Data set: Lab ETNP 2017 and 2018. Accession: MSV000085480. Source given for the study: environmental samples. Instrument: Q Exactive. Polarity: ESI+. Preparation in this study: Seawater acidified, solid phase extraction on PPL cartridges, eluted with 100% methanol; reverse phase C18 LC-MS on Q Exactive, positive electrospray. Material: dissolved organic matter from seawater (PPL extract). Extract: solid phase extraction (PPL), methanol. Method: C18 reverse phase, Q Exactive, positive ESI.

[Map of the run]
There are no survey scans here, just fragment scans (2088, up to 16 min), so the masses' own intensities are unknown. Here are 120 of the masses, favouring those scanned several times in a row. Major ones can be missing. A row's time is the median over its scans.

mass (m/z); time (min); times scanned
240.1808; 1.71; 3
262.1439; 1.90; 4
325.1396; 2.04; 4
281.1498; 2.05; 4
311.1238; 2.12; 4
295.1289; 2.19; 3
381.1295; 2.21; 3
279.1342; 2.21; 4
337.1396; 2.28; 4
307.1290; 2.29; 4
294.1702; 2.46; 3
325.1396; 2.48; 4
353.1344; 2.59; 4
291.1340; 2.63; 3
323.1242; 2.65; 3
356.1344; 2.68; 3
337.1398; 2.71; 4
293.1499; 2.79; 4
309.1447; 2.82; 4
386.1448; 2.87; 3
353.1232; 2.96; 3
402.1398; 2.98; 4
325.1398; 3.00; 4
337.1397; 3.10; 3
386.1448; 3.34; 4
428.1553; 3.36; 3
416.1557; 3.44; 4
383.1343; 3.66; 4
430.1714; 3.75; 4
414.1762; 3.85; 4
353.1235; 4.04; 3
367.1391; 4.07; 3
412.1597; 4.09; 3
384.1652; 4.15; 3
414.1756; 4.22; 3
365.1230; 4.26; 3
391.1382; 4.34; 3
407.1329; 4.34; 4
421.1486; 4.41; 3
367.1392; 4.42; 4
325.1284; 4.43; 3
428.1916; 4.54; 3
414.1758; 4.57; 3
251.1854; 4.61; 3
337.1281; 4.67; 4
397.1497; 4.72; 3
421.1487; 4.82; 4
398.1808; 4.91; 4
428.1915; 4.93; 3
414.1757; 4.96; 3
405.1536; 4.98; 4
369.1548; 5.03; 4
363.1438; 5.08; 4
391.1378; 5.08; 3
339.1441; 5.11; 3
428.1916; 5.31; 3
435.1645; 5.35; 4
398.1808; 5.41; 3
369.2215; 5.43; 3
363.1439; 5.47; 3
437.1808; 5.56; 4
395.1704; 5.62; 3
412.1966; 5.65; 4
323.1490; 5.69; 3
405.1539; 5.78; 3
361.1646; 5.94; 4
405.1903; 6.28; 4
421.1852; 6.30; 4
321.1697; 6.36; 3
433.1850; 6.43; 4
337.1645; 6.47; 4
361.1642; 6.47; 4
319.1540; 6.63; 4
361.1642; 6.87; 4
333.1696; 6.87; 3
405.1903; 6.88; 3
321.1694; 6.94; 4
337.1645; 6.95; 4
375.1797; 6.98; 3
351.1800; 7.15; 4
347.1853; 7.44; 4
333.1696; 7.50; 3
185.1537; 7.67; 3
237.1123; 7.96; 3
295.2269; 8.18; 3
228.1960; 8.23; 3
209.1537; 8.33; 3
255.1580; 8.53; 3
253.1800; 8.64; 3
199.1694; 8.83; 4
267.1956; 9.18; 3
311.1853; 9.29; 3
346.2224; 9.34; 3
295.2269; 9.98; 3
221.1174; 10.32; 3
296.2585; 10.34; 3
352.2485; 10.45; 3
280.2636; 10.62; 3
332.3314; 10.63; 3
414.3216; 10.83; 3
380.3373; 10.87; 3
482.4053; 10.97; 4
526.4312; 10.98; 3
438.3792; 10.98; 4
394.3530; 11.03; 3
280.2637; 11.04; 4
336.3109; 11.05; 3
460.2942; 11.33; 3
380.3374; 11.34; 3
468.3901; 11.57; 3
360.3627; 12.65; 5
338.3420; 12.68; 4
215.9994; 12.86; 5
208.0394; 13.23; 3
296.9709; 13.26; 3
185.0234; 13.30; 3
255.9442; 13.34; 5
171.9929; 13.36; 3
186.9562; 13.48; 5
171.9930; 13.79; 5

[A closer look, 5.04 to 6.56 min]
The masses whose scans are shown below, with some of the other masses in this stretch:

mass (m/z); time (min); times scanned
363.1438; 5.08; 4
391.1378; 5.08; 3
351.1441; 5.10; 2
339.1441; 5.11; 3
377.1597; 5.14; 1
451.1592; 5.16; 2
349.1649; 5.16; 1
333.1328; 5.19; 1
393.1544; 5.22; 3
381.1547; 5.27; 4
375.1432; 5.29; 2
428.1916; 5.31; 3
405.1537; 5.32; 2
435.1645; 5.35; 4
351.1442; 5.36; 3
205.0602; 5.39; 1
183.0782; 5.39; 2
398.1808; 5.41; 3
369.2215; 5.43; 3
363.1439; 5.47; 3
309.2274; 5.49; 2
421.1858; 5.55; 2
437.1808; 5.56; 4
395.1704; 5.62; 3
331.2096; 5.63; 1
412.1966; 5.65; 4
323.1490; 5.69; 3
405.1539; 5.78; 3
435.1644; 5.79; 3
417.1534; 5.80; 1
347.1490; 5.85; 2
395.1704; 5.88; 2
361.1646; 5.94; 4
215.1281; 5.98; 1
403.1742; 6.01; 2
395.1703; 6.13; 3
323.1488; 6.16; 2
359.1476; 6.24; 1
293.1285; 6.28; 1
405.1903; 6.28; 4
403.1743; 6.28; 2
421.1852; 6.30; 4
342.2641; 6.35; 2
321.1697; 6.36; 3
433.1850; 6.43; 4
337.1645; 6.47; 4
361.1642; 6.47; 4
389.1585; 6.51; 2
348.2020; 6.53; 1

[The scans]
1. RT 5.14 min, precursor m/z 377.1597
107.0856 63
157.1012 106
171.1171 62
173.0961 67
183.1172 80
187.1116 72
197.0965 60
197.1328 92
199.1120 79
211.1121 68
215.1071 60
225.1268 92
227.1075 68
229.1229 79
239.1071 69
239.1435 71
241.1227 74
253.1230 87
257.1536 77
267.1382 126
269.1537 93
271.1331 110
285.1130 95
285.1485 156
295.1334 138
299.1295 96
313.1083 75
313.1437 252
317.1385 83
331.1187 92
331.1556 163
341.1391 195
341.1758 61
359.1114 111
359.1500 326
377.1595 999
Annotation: The ion is C20H25O7+. Confidence 1.00.
Peak assignments: 107.0856 C8H11+; 157.1012 C12H13+; 171.1171 C13H15+; 173.0961 C12H13O+; 183.1172 C14H15+; 187.1116 C13H15O+; 197.0965 C14H13O+; 197.1328 C15H17+; 199.1120 C14H15O+; 211.1121 C15H15O+; 215.1071 C14H15O2+; 225.1268 C16H17O+; 227.1075 C15H15O2+; 229.1229 C15H17O2+; 239.1071 C16H15O2+; 239.1435 C17H19O+; 241.1227 C16H17O2+; 253.1230 C17H17O2+; 257.1536 C17H21O2+; 267.1382 C18H19O2+; 269.1537 C18H21O2+; 271.1331 C17H19O3+; 285.1130 C17H17O4+ (C3H8O3 lost); 285.1485 C18H21O3+ (C2H4O4 lost); 295.1334 C19H19O3+; 313.1437 C19H21O4+ (CH2O2 + H2O lost); 317.1385 C18H21O5+ (C2H4O2 lost); 331.1187 C18H19O6+ (C2H6O lost); 341.1391 C20H21O5+ (2 H2O lost); 359.1500 C20H23O6+ (H2O lost); 377.1595 C20H25O7+ (precursor)

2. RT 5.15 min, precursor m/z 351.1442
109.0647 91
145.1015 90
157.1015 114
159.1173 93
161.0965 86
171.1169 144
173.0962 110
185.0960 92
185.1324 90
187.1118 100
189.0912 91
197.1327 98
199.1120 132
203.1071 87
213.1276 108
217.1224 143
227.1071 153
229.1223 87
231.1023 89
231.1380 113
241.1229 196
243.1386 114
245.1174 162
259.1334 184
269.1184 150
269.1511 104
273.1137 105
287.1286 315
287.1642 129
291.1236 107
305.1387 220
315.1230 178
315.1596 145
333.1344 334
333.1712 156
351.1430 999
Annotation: The ion is C18H23O7+. Confidence 1.00.
Peak assignments: 109.0647 C7H9O+; 145.1015 C11H13+; 157.1015 C12H13+; 159.1173 C12H15+; 161.0965 C11H13O+; 171.1169 C13H15+; 173.0962 C12H13O+; 185.0960 C13H13O+; 185.1324 C14H17+; 187.1118 C13H15O+; 189.0912 C12H13O2+; 197.1327 C15H17+; 199.1120 C14H15O+; 203.1071 C13H15O2+; 213.1276 C15H17O+; 217.1224 C14H17O2+; 227.1071 C15H15O2+; 229.1223 C15H17O2+; 231.1023 C14H15O3+; 231.1380 C15H19O2+; 241.1229 C16H17O2+; 243.1386 C16H19O2+; 245.1174 C15H17O3+; 259.1334 C16H19O3+ (C2H4O4 lost); 269.1184 C17H17O3+; 287.1286 C17H19O4+ (CH2O2 + H2O lost); 291.1236 C16H19O5+ (C2H4O2 lost); 305.1387 C17H21O5+ (CH2O2 lost); 315.1230 C18H19O5+ (2 H2O lost); 333.1344 C18H21O6+ (H2O lost); 351.1430 C18H23O7+ (precursor)

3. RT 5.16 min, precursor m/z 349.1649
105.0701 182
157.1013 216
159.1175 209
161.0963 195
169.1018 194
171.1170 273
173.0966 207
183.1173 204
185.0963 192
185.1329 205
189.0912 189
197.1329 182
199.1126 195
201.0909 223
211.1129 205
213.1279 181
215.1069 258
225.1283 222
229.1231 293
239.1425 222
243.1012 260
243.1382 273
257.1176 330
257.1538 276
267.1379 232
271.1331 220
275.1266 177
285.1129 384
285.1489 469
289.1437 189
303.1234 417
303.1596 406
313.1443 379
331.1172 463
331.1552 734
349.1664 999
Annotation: C19H25O6+; most likely C19H24O6 as [M+H]+. No structure assigned. Confidence 0.91.
Peak assignments: 105.0701 C8H9+; 157.1013 C12H13+; 159.1175 C12H15+; 161.0963 C11H13O+; 169.1018 C13H13+; 171.1170 C13H15+; 173.0966 C12H13O+; 183.1173 C14H15+; 185.0963 C13H13O+; 185.1329 C14H17+; 189.0912 C12H13O2+; 197.1329 C15H17+; 199.1126 C14H15O+; 201.0909 C13H13O2+; 211.1129 C15H15O+; 213.1279 C15H17O+; 215.1069 C14H15O2+; 225.1283 C16H17O+; 229.1231 C15H17O2+; 239.1425 C17H19O+; 243.1012 C15H15O3+; 243.1382 C16H19O2+; 257.1176 C16H17O3+ (C3H8O3 lost); 257.1538 C17H21O2+ (C2H4O4 lost); 267.1379 C18H19O2+; 271.1331 C17H19O3+ (C2H6O3 lost); 285.1129 C17H17O4+; 285.1489 C18H21O3+ (CH2O2 + H2O lost); 289.1437 C17H21O4+ (C2H4O2 lost); 303.1234 C17H19O5+ (C2H6O lost); 303.1596 C18H23O4+ (CH2O2 lost); 313.1443 C19H21O4+ (2 H2O lost); 331.1552 C19H23O5+ (H2O lost); 349.1664 C19H25O6+ (precursor)

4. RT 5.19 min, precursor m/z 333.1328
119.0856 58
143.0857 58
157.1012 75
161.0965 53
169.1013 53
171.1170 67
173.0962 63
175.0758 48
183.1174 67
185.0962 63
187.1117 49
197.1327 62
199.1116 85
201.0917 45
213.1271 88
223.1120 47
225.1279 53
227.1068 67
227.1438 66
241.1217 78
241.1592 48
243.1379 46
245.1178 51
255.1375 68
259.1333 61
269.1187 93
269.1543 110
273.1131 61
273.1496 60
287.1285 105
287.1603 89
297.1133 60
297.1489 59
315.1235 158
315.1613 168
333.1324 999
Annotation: The ion is C18H21O6+. Possibly formed in the source. Confidence 0.95.
Peak assignments: 119.0856 C9H11+; 143.0857 C11H11+; 157.1012 C12H13+; 161.0965 C11H13O+; 169.1013 C13H13+; 171.1170 C13H15+; 173.0962 C12H13O+; 175.0758 C11H11O2+; 183.1174 C14H15+; 185.0962 C13H13O+; 187.1117 C13H15O+; 197.1327 C15H17+; 199.1116 C14H15O+; 201.0917 C13H13O2+; 213.1271 C15H17O+; 223.1120 C16H15O+; 225.1279 C16H17O+; 227.1068 C15H15O2+; 227.1438 C16H19O+; 241.1217 C16H17O2+ (C2H4O4 lost); 243.1379 C16H19O2+ (C2H2O4 lost); 245.1178 C15H17O3+ (C3H4O3 lost); 255.1375 C17H19O2+ (CH2O4 lost); 259.1333 C16H19O3+ (C2H2O3 lost); 273.1131 C16H17O4+ (C2H4O2 lost); 287.1285 C17H19O4+ (CH2O2 lost); 297.1133 C18H17O4+ (2 H2O lost); 315.1235 C18H19O5+ (H2O lost); 333.1324 C18H21O6+ (precursor)

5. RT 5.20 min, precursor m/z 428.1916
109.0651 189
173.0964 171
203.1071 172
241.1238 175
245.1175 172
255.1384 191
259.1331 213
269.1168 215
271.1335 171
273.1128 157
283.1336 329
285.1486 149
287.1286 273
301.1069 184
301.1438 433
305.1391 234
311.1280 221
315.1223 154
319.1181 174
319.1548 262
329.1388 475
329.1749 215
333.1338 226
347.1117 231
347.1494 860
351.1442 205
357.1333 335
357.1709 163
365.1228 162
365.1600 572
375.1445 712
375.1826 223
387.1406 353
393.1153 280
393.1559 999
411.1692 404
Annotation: C20H30NO9+; most likely C20H26O9 as [M+NH4]+. No structure assigned. Confidence 0.97.
Peak assignments: 109.0651 C7H9O+; 173.0964 C12H13O+; 203.1071 C13H15O2+; 245.1175 C15H17O3+; 255.1384 C17H19O2+; 259.1331 C16H19O3+; 269.1168 C17H17O3+; 271.1335 C17H19O3+; 283.1336 C18H19O3+; 285.1486 C18H21O3+; 287.1286 C17H19O4+; 301.1069 C17H17O5+; 301.1438 C18H21O4+; 305.1391 C17H21O5+; 311.1280 C19H19O4+; 315.1223 C18H19O5+; 319.1181 C17H19O6+; 319.1548 C18H23O5+; 329.1388 C19H21O5+; 333.1338 C18H21O6+; 347.1494 C19H23O6+; 351.1442 C18H23O7+ (C2H7NO2 lost); 357.1333 C20H21O6+; 365.1228 C18H21O8+; 365.1600 C19H25O7+ (CH5NO2 lost); 375.1445 C20H23O7+ (2 H2O + NH3 lost); 393.1559 C20H25O8+ (H2O + NH3 lost)

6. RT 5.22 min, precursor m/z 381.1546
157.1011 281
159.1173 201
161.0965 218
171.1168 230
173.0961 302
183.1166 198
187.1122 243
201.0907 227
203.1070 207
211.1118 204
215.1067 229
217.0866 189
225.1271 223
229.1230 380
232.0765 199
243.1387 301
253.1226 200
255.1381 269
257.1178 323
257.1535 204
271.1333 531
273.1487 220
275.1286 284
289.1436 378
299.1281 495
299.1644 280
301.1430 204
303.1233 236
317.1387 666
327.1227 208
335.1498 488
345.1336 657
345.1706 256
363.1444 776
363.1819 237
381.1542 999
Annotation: The ion is C19H25O8+. Confidence 1.00.
Peak assignments: 157.1011 C12H13+; 159.1173 C12H15+; 161.0965 C11H13O+; 171.1168 C13H15+; 173.0961 C12H13O+; 183.1166 C14H15+; 187.1122 C13H15O+; 201.0907 C13H13O2+; 203.1070 C13H15O2+; 211.1118 C15H15O+; 215.1067 C14H15O2+; 217.0866 C13H13O3+; 225.1271 C16H17O+; 229.1230 C15H17O2+; 243.1387 C16H19O2+; 253.1226 C17H17O2+; 255.1381 C17H19O2+; 257.1178 C16H17O3+; 257.1535 C17H21O2+; 271.1333 C17H19O3+; 273.1487 C17H21O3+; 275.1286 C16H19O4+; 289.1436 C17H21O4+ (C2H4O4 lost); 299.1281 C18H19O4+; 301.1430 C18H21O4+ (CH4O4 lost); 303.1233 C17H19O5+ (C2H6O3 lost); 317.1387 C18H21O5+ (CH2O2 + H2O lost); 327.1227 C19H19O5+ (3 H2O lost); 335.1498 C18H23O6+ (CH2O2 lost); 345.1336 C19H21O6+ (2 H2O lost); 363.1444 C19H23O7+ (H2O lost); 381.1542 C19H25O8+ (precursor)

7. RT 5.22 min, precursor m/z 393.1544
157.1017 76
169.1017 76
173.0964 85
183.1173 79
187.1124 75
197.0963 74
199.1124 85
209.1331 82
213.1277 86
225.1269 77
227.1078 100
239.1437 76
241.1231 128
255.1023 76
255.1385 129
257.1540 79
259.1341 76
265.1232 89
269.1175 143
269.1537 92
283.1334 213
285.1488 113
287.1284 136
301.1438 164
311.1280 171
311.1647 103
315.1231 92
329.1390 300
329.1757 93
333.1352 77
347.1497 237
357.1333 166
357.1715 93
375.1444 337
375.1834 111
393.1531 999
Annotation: The ion is C20H25O8+. Confidence 1.00.
Peak assignments: 157.1017 C12H13+; 169.1017 C13H13+; 173.0964 C12H13O+; 183.1173 C14H15+; 187.1124 C13H15O+; 197.0963 C14H13O+; 199.1124 C14H15O+; 209.1331 C16H17+; 213.1277 C15H17O+; 225.1269 C16H17O+; 227.1078 C15H15O2+; 239.1437 C17H19O+; 241.1231 C16H17O2+; 255.1023 C16H15O3+; 255.1385 C17H19O2+; 257.1540 C17H21O2+; 259.1341 C16H19O3+; 265.1232 C18H17O2+; 269.1175 C17H17O3+; 269.1537 C18H21O2+; 283.1334 C18H19O3+; 285.1488 C18H21O3+; 287.1284 C17H19O4+; 301.1438 C18H21O4+ (C2H4O4 lost); 311.1280 C19H19O4+; 315.1231 C18H19O5+ (C2H6O3 lost); 329.1390 C19H21O5+ (CH2O2 + H2O lost); 347.1497 C19H23O6+ (CH2O2 lost); 357.1333 C20H21O6+ (2 H2O lost); 375.1444 C20H23O7+ (H2O lost); 393.1531 C20H25O8+ (precursor)

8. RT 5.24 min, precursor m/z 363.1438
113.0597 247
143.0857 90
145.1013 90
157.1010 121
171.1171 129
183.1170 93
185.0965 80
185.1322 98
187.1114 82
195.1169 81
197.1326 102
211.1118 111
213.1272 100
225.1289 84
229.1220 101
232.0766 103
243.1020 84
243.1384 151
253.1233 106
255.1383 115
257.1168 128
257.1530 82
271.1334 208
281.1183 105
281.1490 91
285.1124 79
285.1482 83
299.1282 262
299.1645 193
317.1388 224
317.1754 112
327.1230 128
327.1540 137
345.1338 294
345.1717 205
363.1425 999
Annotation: The ion is C19H23O7+. Possibly formed in the source. Confidence 1.00.
Peak assignments: 113.0597 C6H9O2+; 143.0857 C11H11+; 145.1013 C11H13+; 157.1010 C12H13+; 171.1171 C13H15+; 183.1170 C14H15+; 185.0965 C13H13O+; 185.1322 C14H17+; 187.1114 C13H15O+; 195.1169 C15H15+; 197.1326 C15H17+; 211.1118 C15H15O+; 213.1272 C15H17O+; 229.1220 C15H17O2+; 243.1020 C15H15O3+; 243.1384 C16H19O2+; 253.1233 C17H17O2+; 255.1383 C17H19O2+; 257.1168 C16H17O3+; 257.1530 C17H21O2+; 271.1334 C17H19O3+ (C2H4O4 lost); 281.1183 C18H17O3+; 285.1124 C17H17O4+ (C2H6O3 lost); 285.1482 C18H21O3+ (CH2O4 lost); 299.1282 C18H19O4+ (CH2O2 + H2O lost); 317.1388 C18H21O5+ (CH2O2 lost); 327.1230 C19H19O5+ (2 H2O lost); 345.1338 C19H21O6+ (H2O lost); 363.1425 C19H23O7+ (precursor)

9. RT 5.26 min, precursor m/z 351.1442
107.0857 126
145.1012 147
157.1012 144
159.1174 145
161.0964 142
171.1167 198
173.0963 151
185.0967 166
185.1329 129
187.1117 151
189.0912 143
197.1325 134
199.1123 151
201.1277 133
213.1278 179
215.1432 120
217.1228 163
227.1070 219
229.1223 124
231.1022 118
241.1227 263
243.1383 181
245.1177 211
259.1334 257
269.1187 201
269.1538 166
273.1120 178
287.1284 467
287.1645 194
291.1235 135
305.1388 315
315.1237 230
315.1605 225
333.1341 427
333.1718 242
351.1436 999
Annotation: The ion is C18H23O7+. Confidence 1.00.
Peak assignments: 107.0857 C8H11+; 145.1012 C11H13+; 157.1012 C12H13+; 159.1174 C12H15+; 161.0964 C11H13O+; 171.1167 C13H15+; 173.0963 C12H13O+; 185.0967 C13H13O+; 185.1329 C14H17+; 187.1117 C13H15O+; 189.0912 C12H13O2+; 197.1325 C15H17+; 199.1123 C14H15O+; 201.1277 C14H17O+; 213.1278 C15H17O+; 215.1432 C15H19O+; 217.1228 C14H17O2+; 227.1070 C15H15O2+; 229.1223 C15H17O2+; 231.1022 C14H15O3+; 241.1227 C16H17O2+; 243.1383 C16H19O2+; 245.1177 C15H17O3+; 259.1334 C16H19O3+ (C2H4O4 lost); 273.1120 C16H17O4+ (C2H6O3 lost); 287.1284 C17H19O4+ (CH2O2 + H2O lost); 291.1235 C16H19O5+ (C2H4O2 lost); 305.1388 C17H21O5+ (CH2O2 lost); 315.1237 C18H19O5+ (2 H2O lost); 333.1341 C18H21O6+ (H2O lost); 351.1436 C18H23O7+ (precursor)

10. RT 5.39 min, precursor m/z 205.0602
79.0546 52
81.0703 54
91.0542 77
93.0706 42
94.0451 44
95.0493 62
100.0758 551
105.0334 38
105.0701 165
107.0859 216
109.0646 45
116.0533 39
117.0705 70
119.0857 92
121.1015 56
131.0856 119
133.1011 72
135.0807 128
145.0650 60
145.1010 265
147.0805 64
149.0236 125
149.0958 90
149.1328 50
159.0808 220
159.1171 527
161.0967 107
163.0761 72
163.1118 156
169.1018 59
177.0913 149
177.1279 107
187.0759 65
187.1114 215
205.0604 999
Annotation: The ion is C6H15NaO4P+. Another ion of the same compound would help confirm this. Some main peaks are unassigned, so the spectrum may be mixed.

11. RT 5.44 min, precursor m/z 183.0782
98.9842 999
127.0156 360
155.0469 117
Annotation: Triethyl phosphate, CCOP(=O)(OCC)OCC; C6H15O4P, [M+H]+. No standard was run. Confidence 0.98.
Peak assignments: 98.9842 H4O4P+ (C6H12 lost); 127.0156 C2H8O4P+ (C4H8 lost); 155.0469 C4H12O4P+ (C2H4 lost)
Ranked candidates for C6H15O4P [M+H]+: Triethyl phosphate, CCOP(=O)(OCC)OCC 98%; something else 2%

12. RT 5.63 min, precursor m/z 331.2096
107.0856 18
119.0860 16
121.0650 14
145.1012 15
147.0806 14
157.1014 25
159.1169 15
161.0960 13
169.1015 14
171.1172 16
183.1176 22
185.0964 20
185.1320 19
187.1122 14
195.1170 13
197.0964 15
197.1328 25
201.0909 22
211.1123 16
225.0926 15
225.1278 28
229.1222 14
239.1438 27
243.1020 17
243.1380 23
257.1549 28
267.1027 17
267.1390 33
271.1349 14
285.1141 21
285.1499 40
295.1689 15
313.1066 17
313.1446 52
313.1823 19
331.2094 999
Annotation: Likely calcium adduct ion: CaC15H35N2OS+. Confidence 0.55.

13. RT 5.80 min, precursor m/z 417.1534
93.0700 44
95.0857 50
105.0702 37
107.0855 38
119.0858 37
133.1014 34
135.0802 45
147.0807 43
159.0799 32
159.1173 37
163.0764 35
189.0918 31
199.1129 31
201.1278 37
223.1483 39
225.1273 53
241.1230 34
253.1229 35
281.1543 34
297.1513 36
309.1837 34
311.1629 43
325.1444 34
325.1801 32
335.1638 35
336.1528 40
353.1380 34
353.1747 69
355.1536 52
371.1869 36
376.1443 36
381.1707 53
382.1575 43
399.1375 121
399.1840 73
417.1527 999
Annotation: Losses from the precursor: CH2O2 + H2O to 353.1380. By mass alone: 159.1173 C12H15+, 135.0802 C9H11O+, 133.1014 C10H13+, 119.0858 C9H11+, 107.0855 C8H11+, 105.0702 C8H9+, 95.0857 C7H11+, 93.0700 C7H9+. No confident formula. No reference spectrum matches.

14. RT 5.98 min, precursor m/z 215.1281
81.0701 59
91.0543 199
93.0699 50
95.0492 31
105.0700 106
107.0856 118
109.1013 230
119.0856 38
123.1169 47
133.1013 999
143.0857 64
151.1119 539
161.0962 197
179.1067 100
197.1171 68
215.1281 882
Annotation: A weak lead: FA 11:2;O2, C11H18O4, [M+H]+. Confidence 0.61.
Peak assignments: 81.0701 C6H9+; 91.0543 C7H7+; 93.0699 C7H9+; 105.0700 C8H9+; 107.0856 C8H11+; 109.1013 C8H13+; 123.1169 C9H15+ (C2H4O4 lost); 133.1013 C10H13+; 143.0857 C11H11+; 151.1119 C10H15O+ (CH2O2 + H2O lost); 161.0962 C11H13O+ (3 H2O lost); 179.1067 C11H15O2+ (2 H2O lost); 197.1171 C11H17O3+ (H2O lost); 215.1281 C11H19O4+ (precursor)

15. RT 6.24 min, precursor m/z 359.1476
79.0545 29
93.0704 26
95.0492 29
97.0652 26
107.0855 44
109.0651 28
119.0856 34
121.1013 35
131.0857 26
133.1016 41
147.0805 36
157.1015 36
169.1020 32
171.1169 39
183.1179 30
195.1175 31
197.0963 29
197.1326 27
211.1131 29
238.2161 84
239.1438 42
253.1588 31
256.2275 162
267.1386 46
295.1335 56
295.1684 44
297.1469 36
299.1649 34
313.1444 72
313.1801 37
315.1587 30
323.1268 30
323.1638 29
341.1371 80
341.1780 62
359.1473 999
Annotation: Losses from the precursor: H2O to 341.1371, 2 H2O to 323.1268, CO2 to 315.1587. By mass alone: 171.1169 C13H15+, 157.1015 C12H13+, 133.1016 C10H13+, 131.0857 C10H11+, 121.1013 C9H13+, 119.0856 C9H11+, 109.0651 C7H9O+, 107.0855 C8H11+, 97.0652 C6H9O+, 95.0492 C6H7O+, 93.0704 C7H9+, 79.0545 C6H7+. No confident formula. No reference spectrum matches.

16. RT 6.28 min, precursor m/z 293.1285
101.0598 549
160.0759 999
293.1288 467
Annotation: C18H17N2O2+; most likely C18H16N2O2 as [M+H]+. No structure assigned. Confidence 0.76.
Peak assignments: 101.0598 C5H9O2+; 160.0759 C10H10NO+; 293.1288 C18H17N2O2+ (precursor)
Ranked candidates for C18H16N2O2 [M+H]+: 2-[2-(3-oxo-1H-isoindol-2-yl)ethyl]-3H-isoindol-1-one, O=C1c2ccccc2CN1CCN1Cc2ccccc2C1=O 22%; something else 78%

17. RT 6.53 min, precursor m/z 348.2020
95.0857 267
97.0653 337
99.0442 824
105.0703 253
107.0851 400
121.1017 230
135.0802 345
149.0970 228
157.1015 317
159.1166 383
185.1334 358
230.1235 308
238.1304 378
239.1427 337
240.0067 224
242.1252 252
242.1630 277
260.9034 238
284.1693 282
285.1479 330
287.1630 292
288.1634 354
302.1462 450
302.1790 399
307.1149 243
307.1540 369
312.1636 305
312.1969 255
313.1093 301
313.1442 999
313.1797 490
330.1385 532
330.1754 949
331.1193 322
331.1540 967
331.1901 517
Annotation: The ion is C16H30NO7+. Another ion of the same compound would help confirm this.

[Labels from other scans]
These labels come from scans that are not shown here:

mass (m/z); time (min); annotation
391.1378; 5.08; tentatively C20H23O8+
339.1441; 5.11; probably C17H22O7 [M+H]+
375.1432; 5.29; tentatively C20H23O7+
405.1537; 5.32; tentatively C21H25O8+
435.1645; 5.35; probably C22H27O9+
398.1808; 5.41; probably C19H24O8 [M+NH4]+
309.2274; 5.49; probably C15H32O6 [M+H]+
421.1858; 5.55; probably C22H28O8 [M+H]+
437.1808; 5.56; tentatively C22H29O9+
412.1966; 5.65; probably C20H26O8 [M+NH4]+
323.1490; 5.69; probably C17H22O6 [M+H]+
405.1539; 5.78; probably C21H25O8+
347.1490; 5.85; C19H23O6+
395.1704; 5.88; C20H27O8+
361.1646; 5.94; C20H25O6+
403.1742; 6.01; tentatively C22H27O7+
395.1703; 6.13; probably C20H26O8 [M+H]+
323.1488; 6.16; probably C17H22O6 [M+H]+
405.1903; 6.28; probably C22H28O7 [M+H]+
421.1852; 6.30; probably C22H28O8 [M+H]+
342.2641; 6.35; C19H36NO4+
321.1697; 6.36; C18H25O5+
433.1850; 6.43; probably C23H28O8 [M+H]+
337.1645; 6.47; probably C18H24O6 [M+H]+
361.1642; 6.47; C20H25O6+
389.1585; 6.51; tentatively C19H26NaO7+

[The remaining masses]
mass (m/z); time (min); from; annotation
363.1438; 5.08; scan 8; C19H23O7+
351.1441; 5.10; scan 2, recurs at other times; C18H23O7+ (perhaps background, or a peak's tail)
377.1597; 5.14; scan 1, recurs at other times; C20H25O7+ (perhaps background, or a peak's tail)
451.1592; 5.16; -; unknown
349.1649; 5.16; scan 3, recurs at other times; probably C19H24O6 [M+H]+ (perhaps background, or a peak's tail)
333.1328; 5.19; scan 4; probably C18H21O6+
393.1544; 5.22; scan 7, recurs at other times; C20H25O8+ (perhaps background, or a peak's tail)
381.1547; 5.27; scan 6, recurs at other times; C19H25O8+ (perhaps background, or a peak's tail)
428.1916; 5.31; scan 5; probably C20H26O9 [M+NH4]+
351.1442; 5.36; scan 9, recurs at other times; C18H23O7+ (perhaps background, or a peak's tail)
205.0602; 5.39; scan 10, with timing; probably [M+Na]+ of the molecule that gives 183.0782 (Triethyl phosphate), usually a lab contaminant
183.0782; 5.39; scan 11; Triethyl phosphate, C6H15O4P [M+H]+, usually a lab contaminant
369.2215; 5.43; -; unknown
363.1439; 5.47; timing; probably [M+H-H2O]+ of the molecule that gives 398.1808 (C19H24O8)
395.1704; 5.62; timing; probably [M+H]+ of the molecule that gives 412.1966 (C20H26O8)
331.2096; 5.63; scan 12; probably a calcium adduct ion
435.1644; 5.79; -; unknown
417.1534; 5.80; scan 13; unknown
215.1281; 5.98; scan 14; tentatively FA 11:2;O2, C11H18O4 [M+H]+
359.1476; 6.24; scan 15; unknown
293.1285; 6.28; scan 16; probably C18H16N2O2 [M+H]+
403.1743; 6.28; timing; probably [M+H-H2O]+ of the molecule that gives 421.1852 (C22H28O8)
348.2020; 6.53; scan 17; probably C16H30NO7+

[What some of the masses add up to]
- At 5.39 min, 2 masses probably come from one molecule, Triethyl phosphate (C6H15O4P), usually a lab contaminant: 183.0782 [M+H]+ and 205.0602 [M+Na]+.
- At 5.41 min, 2 masses probably come from one molecule, C19H24O8: 398.1808 [M+NH4]+ and 363.1439 [M+H-H2O]+.
- At 5.65 min, 2 masses probably come from one molecule, C20H26O8: 412.1966 [M+NH4]+ and 395.1704 [M+H]+.
- At 6.30 min, 2 masses probably come from one molecule, C22H28O8: 421.1852 [M+H]+ and 403.1743 [M+H-H2O]+.